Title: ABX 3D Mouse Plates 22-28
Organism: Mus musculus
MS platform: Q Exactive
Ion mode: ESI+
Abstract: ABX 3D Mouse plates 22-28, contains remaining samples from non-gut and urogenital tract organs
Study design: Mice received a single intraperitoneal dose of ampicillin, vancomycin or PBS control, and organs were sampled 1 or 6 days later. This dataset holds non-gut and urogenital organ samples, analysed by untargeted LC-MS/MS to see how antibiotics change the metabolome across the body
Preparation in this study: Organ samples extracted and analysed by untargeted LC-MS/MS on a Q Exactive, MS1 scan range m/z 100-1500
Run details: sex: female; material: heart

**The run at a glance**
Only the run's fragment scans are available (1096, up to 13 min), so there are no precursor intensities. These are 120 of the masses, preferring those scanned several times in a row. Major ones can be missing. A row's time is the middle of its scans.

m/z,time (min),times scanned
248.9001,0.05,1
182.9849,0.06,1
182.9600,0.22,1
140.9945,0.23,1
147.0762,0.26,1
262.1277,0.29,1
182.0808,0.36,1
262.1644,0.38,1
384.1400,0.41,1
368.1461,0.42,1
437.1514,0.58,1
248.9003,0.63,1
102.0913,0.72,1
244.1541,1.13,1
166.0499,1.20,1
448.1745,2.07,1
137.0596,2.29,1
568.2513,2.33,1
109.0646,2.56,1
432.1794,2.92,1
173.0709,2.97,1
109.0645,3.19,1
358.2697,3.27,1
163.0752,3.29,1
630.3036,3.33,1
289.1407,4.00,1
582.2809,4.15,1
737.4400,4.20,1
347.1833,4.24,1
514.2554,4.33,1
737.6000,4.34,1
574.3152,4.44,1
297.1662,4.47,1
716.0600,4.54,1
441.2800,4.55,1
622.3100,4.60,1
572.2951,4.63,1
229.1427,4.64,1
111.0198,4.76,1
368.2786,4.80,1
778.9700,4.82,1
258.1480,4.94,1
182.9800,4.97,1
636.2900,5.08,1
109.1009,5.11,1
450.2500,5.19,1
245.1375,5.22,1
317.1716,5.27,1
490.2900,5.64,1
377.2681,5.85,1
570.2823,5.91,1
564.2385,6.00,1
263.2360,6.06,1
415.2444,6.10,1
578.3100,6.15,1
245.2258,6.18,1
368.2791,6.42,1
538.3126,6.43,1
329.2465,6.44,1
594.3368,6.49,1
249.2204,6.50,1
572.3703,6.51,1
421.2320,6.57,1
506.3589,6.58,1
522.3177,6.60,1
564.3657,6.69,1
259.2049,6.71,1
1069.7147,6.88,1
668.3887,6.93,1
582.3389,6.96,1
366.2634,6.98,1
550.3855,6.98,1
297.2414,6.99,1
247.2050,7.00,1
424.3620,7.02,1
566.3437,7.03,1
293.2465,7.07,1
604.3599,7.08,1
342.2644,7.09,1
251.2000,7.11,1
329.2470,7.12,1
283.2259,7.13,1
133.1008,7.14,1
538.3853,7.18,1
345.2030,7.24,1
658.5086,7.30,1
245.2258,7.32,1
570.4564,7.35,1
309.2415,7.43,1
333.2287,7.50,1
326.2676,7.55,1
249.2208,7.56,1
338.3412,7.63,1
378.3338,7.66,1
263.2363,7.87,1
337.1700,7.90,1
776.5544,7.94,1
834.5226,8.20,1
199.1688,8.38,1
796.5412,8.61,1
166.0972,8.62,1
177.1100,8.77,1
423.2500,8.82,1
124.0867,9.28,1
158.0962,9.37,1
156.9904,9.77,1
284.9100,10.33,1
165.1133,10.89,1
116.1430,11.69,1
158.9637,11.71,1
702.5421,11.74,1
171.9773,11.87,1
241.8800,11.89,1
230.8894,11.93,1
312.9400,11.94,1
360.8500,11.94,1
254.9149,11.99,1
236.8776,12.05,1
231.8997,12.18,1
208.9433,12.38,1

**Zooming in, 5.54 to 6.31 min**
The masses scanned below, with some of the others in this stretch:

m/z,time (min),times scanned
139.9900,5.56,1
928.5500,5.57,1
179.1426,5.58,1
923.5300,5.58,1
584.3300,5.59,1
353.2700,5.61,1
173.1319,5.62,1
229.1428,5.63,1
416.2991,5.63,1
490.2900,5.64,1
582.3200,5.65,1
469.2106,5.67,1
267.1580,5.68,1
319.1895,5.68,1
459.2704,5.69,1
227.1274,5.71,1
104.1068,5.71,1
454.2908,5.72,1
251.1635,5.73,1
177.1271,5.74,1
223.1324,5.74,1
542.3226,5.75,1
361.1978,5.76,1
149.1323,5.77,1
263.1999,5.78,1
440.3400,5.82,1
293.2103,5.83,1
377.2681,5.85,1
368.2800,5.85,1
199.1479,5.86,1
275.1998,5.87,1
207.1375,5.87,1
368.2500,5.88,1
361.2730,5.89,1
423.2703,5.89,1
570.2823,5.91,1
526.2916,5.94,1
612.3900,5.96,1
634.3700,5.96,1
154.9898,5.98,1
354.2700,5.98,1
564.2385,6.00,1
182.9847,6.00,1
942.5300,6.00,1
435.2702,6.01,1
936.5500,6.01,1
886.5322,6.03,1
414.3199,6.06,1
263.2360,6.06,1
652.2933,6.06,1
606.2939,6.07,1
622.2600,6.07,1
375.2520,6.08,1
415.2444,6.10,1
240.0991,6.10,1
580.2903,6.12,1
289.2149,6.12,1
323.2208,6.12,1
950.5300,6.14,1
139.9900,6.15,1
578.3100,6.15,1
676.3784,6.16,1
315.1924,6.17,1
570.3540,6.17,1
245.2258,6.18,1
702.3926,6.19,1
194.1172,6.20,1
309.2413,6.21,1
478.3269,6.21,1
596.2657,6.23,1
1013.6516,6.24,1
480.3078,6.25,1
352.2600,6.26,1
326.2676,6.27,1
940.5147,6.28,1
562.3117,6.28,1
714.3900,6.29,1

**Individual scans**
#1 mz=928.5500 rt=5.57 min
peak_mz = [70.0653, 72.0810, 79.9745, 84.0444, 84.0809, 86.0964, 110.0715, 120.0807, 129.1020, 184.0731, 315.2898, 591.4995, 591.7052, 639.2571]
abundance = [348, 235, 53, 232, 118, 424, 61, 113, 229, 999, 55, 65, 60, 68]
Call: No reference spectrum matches. No confident formula. By mass alone: 129.1020 C6H13N2O+, 120.0807 C8H10N+, 86.0964 C5H12N+, 84.0809 C5H10N+, 84.0444 C4H6NO+, 72.0810 C4H10N+, 70.0653 C4H8N+.

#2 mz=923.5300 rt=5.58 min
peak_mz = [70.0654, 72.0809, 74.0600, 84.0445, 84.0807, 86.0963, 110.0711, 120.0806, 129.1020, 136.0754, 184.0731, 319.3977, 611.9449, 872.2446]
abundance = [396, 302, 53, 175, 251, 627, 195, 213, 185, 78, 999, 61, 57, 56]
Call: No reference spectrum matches. No confident formula. By mass alone: 136.0754 C8H10NO+, 129.1020 C6H13N2O+, 120.0806 C8H10N+, 110.0711 C5H8N3+, 86.0963 C5H12N+, 84.0807 C5H10N+, 84.0445 C4H6NO+, 74.0600 C3H8NO+, 72.0809 C4H10N+, 70.0654 C4H8N+.

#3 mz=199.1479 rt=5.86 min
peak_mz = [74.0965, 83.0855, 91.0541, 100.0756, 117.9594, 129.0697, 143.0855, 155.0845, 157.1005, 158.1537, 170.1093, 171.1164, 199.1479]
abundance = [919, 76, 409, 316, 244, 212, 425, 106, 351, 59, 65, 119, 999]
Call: Best ion formula, uncertain: C15H19+.
Peaks: 199.1479 C15H19+ (precursor); 171.1164 C13H15+ loss of C2H4; 157.1005 C12H13+ loss of C3H6; 155.0845 C12H11+ loss of C3H8; 143.0855 C11H11+ loss of C4H8; 129.0697 C10H9+ loss of C5H10; 91.0541 C7H7+; 83.0855 C6H11+

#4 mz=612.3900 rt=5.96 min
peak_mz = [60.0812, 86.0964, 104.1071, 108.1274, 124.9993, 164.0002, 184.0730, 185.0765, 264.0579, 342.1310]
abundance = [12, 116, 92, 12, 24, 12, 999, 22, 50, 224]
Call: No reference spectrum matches. No confident formula. By mass alone: 104.1071 C5H14NO+, 86.0964 C5H12N+.

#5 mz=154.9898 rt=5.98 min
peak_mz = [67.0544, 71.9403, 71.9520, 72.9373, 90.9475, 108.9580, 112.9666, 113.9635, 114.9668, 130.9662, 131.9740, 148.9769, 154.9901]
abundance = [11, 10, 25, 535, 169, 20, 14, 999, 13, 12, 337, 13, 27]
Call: Likely inorganic or metal-containing ion.

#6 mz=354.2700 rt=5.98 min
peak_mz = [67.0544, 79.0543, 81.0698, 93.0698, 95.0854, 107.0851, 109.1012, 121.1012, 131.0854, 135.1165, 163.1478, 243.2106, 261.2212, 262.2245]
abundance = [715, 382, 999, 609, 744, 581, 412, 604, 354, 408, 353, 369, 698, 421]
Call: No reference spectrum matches. No confident formula. By mass alone: 135.1165 C10H15+, 131.0854 C10H11+, 121.1012 C9H13+, 109.1012 C8H13+, 107.0851 C8H11+, 95.0854 C7H11+, 93.0698 C7H9+, 81.0698 C6H9+, 79.0543 C6H7+, 67.0544 C5H7+.

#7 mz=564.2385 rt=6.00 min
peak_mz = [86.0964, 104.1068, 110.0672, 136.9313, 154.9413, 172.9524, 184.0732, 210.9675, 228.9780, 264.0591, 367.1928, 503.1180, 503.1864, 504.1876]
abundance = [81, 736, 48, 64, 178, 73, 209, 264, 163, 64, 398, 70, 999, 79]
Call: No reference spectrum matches. No confident formula. By mass alone: 104.1068 C5H14NO+, 86.0964 C5H12N+.

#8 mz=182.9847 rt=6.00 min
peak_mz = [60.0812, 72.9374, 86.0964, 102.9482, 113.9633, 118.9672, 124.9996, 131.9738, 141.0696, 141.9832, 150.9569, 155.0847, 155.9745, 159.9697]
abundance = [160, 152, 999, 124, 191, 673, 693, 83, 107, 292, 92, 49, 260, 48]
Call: Likely inorganic or metal-containing ion.

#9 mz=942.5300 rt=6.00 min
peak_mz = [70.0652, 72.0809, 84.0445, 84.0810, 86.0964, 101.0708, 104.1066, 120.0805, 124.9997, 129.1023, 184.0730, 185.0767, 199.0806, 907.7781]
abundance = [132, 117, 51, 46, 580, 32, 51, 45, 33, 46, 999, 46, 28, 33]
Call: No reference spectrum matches. No confident formula. By mass alone: 104.1066 C5H14NO+, 86.0964 C5H12N+, 84.0445 C4H6NO+, 72.0809 C4H10N+, 70.0652 C4H8N+.

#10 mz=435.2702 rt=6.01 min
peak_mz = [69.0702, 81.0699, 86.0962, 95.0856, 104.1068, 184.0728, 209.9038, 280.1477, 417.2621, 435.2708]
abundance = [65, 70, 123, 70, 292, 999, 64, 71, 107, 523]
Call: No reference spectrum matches. No confident formula. By mass alone: 104.1068 C5H14NO+, 95.0856 C7H11+, 86.0962 C5H12N+, 81.0699 C6H9+, 69.0702 C5H9+.

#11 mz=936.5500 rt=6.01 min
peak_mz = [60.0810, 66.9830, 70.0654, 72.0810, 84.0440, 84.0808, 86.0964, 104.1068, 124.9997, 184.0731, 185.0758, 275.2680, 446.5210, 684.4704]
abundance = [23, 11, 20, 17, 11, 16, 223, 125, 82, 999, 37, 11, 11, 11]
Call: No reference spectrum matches. No confident formula. By mass alone: 104.1068 C5H14NO+, 86.0964 C5H12N+.

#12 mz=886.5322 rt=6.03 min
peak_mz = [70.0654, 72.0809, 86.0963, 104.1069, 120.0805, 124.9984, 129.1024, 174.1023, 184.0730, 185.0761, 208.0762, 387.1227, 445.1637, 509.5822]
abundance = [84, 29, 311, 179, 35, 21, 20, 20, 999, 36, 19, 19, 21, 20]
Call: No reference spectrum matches. No confident formula. By mass alone: 104.1069 C5H14NO+, 86.0963 C5H12N+, 70.0654 C4H8N+.

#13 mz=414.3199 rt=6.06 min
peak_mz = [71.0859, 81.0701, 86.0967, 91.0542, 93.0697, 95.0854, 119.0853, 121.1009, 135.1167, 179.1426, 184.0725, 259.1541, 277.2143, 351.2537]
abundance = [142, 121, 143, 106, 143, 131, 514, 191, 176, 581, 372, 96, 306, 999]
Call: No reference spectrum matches. Ranked ion formulas (unconfirmed): C23H44NO5+ 0.82. If right, neutral C23H43NO5, [M+H]+. Assuming C23H44NO5+: assigned product ions: 351.2537 C21H35O4+, 259.1541 C13H23O5+, 179.1426 C12H19O+, 135.1167 C10H15+, 121.1009 C9H13+, 119.0853 C9H11+, 95.0854 C7H11+, 93.0697 C7H9+, 91.0542 C7H7+, 86.0967 C5H12N+, 81.0701 C6H9+, 71.0859 C5H11+.

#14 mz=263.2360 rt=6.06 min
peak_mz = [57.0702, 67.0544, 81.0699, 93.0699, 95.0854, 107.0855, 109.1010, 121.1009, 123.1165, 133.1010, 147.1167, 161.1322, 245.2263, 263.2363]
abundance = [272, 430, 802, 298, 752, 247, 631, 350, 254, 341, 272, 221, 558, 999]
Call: Composition C18H31O+; not identified further. Likely class: Fatty Acyls.
Peaks: 263.2363 C18H31O+ (precursor); 245.2263 C18H29+ loss of H2O; 161.1322 C12H17+; 147.1167 C11H15+; 133.1010 C10H13+; 123.1165 C9H15+; 121.1009 C9H13+; 109.1010 C8H13+; 107.0855 C8H11+; 95.0854 C7H11+; 93.0699 C7H9+; 81.0699 C6H9+; 67.0544 C5H7+; 57.0702 C4H9+

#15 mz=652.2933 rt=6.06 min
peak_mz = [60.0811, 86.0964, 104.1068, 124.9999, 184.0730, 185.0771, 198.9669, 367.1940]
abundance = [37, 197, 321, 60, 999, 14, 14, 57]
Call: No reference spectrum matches. Ranked ion formulas (unconfirmed): C25H51NO16P+ 0.24. By mass alone: 104.1068 C5H14NO+, 86.0964 C5H12N+.

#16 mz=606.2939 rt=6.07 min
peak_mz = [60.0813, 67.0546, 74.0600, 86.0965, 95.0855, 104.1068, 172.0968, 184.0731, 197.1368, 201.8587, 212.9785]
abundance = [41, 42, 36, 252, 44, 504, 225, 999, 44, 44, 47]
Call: Tentatively the lipid LPC 22:6 (C30H50NO7P, [M+K]+). Another ion of the same compound would help confirm this.
Peaks: 172.0968 C8H14NO3+; 104.1068 C5H14NO+; 95.0855 C7H11+; 86.0965 C5H12N+; 67.0546 C5H7+; 60.0813 C3H10N+

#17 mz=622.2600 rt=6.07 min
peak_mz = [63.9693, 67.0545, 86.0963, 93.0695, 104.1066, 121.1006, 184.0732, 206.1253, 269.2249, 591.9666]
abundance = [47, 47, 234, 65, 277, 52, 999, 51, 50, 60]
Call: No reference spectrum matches. Ranked ion formulas (unconfirmed): C32H41NNaO10+ 0.21. By mass alone: 121.1006 C9H13+, 104.1066 C5H14NO+, 93.0695 C7H9+, 86.0963 C5H12N+.

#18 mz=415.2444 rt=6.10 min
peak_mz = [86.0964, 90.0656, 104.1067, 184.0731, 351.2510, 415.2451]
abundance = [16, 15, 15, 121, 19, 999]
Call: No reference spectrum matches. No confident formula. By mass alone: 104.1067 C5H14NO+, 86.0964 C5H12N+.

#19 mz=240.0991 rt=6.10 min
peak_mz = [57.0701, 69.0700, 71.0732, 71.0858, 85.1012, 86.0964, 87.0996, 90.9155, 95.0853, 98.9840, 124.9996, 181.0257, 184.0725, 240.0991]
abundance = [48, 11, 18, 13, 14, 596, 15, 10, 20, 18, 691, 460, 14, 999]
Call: [M]+ of C8H19NO5P; a weak lead is C[N+](C)(C)CCOP(=O)(O)OCCC=O or something close to it. Likely class: Organic phosphoric acids and derivatives.
Peaks: 240.0991 C8H19NO5P+ (precursor); 181.0257 C5H10O5P+ loss of C3H9N; 124.9996 C2H6O4P+; 86.0964 C5H12N+; 57.0701 C4H9+

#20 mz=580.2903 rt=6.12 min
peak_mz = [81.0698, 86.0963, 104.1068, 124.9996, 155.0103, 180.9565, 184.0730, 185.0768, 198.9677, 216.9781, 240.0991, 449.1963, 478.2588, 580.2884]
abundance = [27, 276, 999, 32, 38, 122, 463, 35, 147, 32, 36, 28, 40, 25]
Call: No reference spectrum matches. Ranked ion formulas (unconfirmed): C28H47NNaO8S+ 0.26. By mass alone: 104.1068 C5H14NO+, 86.0963 C5H12N+.

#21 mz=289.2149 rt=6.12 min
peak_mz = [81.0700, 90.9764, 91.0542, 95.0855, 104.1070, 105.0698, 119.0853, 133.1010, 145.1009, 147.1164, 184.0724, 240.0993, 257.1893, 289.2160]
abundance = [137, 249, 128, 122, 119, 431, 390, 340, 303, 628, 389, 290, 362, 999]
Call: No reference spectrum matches. No confident formula. Mass differences fit CH4O to 257.1893. By mass alone: 147.1164 C11H15+, 145.1009 C11H13+, 133.1010 C10H13+, 119.0853 C9H11+, 105.0698 C8H9+, 95.0855 C7H11+, 91.0542 C7H7+, 81.0700 C6H9+.

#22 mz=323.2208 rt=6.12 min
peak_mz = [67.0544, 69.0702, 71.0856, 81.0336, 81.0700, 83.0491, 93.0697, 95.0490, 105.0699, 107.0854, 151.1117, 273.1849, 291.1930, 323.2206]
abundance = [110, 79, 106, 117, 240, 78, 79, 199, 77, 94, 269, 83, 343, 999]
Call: Best ion formula, uncertain: C19H31O4+.
Peaks: 323.2206 C19H31O4+ (precursor); 273.1849 C18H25O2+; 151.1117 C10H15O+; 107.0854 C8H11+; 105.0699 C8H9+; 95.0490 C6H7O+; 93.0697 C7H9+; 83.0491 C5H7O+; 81.0700 C6H9+; 81.0336 C5H5O+; 71.0856 C5H11+; 69.0702 C5H9+; 67.0544 C5H7+

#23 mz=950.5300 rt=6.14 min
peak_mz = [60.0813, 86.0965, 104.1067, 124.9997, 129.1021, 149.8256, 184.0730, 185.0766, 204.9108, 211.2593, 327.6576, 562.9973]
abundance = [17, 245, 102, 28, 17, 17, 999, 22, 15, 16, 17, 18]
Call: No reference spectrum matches. No confident formula. By mass alone: 104.1067 C5H14NO+, 86.0965 C5H12N+.

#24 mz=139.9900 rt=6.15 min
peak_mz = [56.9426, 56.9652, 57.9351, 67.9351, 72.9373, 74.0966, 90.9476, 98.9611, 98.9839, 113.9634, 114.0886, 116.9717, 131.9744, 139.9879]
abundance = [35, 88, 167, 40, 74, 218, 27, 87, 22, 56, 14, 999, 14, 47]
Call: Likely inorganic or metal-containing ion.

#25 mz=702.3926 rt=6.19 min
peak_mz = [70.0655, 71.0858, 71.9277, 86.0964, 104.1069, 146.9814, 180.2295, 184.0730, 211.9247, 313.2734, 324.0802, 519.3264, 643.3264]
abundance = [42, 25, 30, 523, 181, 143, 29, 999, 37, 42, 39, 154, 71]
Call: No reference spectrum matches. No confident formula. By mass alone: 104.1069 C5H14NO+, 86.0964 C5H12N+.

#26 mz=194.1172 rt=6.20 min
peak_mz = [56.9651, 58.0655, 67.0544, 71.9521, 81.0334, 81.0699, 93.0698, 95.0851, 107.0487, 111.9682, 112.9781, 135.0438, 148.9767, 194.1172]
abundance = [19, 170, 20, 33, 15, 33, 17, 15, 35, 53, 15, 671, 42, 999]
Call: [M]+ of C11H16NO2; best candidate, uncertain: (4-carboxyphenyl)methyl-trimethylazanium, C[N+](C)(C)Cc1ccc(C(=O)O)cc1.
Peaks: 194.1172 C11H16NO2+ (precursor); 135.0438 C8H7O2+ loss of C3H9N; 107.0487 C7H7O+ loss of C4H9NO; 81.0699 C6H9+; 58.0655 C3H8N+
Structure candidates for C11H16NO2 [M]+, most likely first: (4-carboxyphenyl)methyl-trimethylazanium, C[N+](C)(C)Cc1ccc(C(=O)O)cc1: 0.56; (3-carboxyphenyl)methyl-trimethylazanium, C[N+](C)(C)Cc1cccc(C(=O)O)c1: 0.06; other: 0.38

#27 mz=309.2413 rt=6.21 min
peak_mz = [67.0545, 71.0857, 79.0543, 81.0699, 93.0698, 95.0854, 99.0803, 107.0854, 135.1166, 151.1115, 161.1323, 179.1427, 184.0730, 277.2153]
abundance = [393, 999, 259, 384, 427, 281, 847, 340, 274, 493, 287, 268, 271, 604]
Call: Tentatively the lipid FA 18:3;O methyl ester (C19H32O3, [M+H]+).
Peaks: 277.2153 C18H29O2+ loss of CH4O; 179.1427 C12H19O+; 161.1323 C12H17+; 151.1115 C10H15O+; 135.1166 C10H15+; 107.0854 C8H11+; 99.0803 C6H11O+; 95.0854 C7H11+; 93.0698 C7H9+; 81.0699 C6H9+; 79.0543 C6H7+; 71.0857 C5H11+; 67.0545 C5H7+

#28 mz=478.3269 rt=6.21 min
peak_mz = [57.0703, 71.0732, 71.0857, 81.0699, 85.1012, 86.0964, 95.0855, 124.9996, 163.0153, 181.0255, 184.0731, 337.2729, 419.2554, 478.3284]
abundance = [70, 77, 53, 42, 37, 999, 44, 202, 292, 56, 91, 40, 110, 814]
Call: Probably LPC 16:0, C24H50NO7P, as [M+H-H2O]+.
Peaks: 478.3284 C24H49NO6P+ (precursor); 419.2554 C21H40O6P+ loss of C3H9N; 337.2729 C21H37O3+; 184.0731 C5H15NO4P+; 181.0255 C5H10O5P+; 163.0153 C5H8O4P+; 124.9996 C2H6O4P+; 95.0855 C7H11+; 86.0964 C5H12N+; 81.0699 C6H9+; 71.0857 C5H11+; 57.0703 C4H9+

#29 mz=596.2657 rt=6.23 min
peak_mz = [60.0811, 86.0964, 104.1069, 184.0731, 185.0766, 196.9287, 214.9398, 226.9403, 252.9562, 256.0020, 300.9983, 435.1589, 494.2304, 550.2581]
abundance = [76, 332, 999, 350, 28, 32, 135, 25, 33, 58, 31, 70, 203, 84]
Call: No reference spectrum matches. No confident formula. By mass alone: 104.1069 C5H14NO+, 86.0964 C5H12N+, 60.0811 C3H10N+.

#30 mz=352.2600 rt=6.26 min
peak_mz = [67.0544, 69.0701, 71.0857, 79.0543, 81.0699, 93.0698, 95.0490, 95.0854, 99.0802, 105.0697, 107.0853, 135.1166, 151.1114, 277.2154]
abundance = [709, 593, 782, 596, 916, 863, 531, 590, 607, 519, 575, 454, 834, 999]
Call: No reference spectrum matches. Ranked ion formulas (unconfirmed): C19H34N3O3+ 0.09. By mass alone: 151.1114 C10H15O+, 135.1166 C10H15+, 107.0853 C8H11+, 105.0697 C8H9+, 99.0802 C6H11O+, 95.0854 C7H11+, 95.0490 C6H7O+, 93.0698 C7H9+, 81.0699 C6H9+, 79.0543 C6H7+, 71.0857 C5H11+, 69.0701 C5H9+, 67.0544 C5H7+.

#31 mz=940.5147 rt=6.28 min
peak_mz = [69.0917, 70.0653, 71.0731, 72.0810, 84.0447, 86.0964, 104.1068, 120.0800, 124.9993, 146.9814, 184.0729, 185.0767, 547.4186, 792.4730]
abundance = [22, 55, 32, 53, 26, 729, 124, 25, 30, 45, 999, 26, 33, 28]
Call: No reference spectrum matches. No confident formula. By mass alone: 104.1068 C5H14NO+, 86.0964 C5H12N+, 72.0810 C4H10N+, 70.0653 C4H8N+.

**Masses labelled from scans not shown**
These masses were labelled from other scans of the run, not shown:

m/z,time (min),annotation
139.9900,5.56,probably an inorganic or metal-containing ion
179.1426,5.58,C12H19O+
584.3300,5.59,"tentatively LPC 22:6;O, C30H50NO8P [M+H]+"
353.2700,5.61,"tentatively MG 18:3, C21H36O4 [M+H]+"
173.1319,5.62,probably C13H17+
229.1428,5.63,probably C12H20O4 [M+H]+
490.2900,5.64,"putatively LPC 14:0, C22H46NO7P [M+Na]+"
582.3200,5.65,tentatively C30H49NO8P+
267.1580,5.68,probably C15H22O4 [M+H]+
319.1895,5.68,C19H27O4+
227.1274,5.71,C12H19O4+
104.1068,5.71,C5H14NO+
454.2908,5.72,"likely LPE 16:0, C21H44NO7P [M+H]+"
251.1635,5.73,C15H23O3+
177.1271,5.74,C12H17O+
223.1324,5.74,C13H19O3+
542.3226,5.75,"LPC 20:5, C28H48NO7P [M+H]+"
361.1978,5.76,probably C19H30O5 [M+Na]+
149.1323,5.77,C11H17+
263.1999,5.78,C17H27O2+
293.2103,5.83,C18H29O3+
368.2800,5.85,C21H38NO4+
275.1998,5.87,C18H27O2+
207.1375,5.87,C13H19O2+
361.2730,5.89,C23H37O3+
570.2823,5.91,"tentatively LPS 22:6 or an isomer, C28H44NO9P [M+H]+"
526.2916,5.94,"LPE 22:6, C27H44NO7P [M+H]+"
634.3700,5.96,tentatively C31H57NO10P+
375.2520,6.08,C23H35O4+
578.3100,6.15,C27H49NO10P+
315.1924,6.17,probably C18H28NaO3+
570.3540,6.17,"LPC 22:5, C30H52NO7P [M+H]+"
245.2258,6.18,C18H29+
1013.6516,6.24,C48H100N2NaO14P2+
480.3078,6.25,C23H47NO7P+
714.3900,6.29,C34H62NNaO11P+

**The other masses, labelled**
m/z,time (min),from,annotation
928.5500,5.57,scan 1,not assigned
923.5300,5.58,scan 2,not assigned
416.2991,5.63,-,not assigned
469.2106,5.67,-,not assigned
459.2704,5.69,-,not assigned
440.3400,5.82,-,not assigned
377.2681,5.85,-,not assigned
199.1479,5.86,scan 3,tentatively C15H19+
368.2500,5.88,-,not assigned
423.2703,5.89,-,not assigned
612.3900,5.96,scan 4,not assigned
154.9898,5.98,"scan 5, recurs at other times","probably an inorganic or metal-containing ion (perhaps background, or a peak's tail)"
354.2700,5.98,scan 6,not assigned
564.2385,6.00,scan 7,not assigned
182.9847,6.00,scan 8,probably an inorganic or metal-containing ion
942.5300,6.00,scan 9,not assigned
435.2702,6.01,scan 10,not assigned
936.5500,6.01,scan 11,not assigned
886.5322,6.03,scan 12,not assigned
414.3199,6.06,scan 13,not assigned
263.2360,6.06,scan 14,C18H31O+
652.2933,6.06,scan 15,not assigned
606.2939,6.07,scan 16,"tentatively LPC 22:6, C30H50NO7P [M+K]+"
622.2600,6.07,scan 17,not assigned
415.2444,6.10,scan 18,not assigned
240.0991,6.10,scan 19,"tentatively C[N+](C)(C)CCOP(=O)(O)OCCC=O or an isomer, C8H19NO5P [M]+"
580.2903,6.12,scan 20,not assigned
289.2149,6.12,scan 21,not assigned
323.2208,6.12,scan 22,tentatively C19H31O4+
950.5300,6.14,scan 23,not assigned
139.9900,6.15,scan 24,probably an inorganic or metal-containing ion
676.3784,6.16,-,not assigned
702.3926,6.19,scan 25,not assigned
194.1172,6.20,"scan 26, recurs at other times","tentatively (4-carboxyphenyl)methyl-trimethylazanium, C11H16NO2 [M]+, usually a lab contaminant (perhaps background, or a peak's tail)"
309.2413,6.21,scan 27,"tentatively FA 18:3;O methyl ester, C19H32O3 [M+H]+"
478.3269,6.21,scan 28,"likely LPC 16:0, C24H50NO7P [M+H-H2O]+"
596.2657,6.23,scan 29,not assigned
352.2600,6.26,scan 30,not assigned
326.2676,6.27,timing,probably [M+NH4]+ of the molecule that gives 309.2413 (tentatively FA 18:3;O methyl ester)
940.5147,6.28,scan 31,not assigned
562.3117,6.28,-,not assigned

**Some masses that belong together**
- At 6.21 min, 2 masses probably come from one molecule, tentatively FA 18:3;O methyl ester (C19H32O3): 309.2413 [M+H]+ and 326.2676 [M+NH4]+.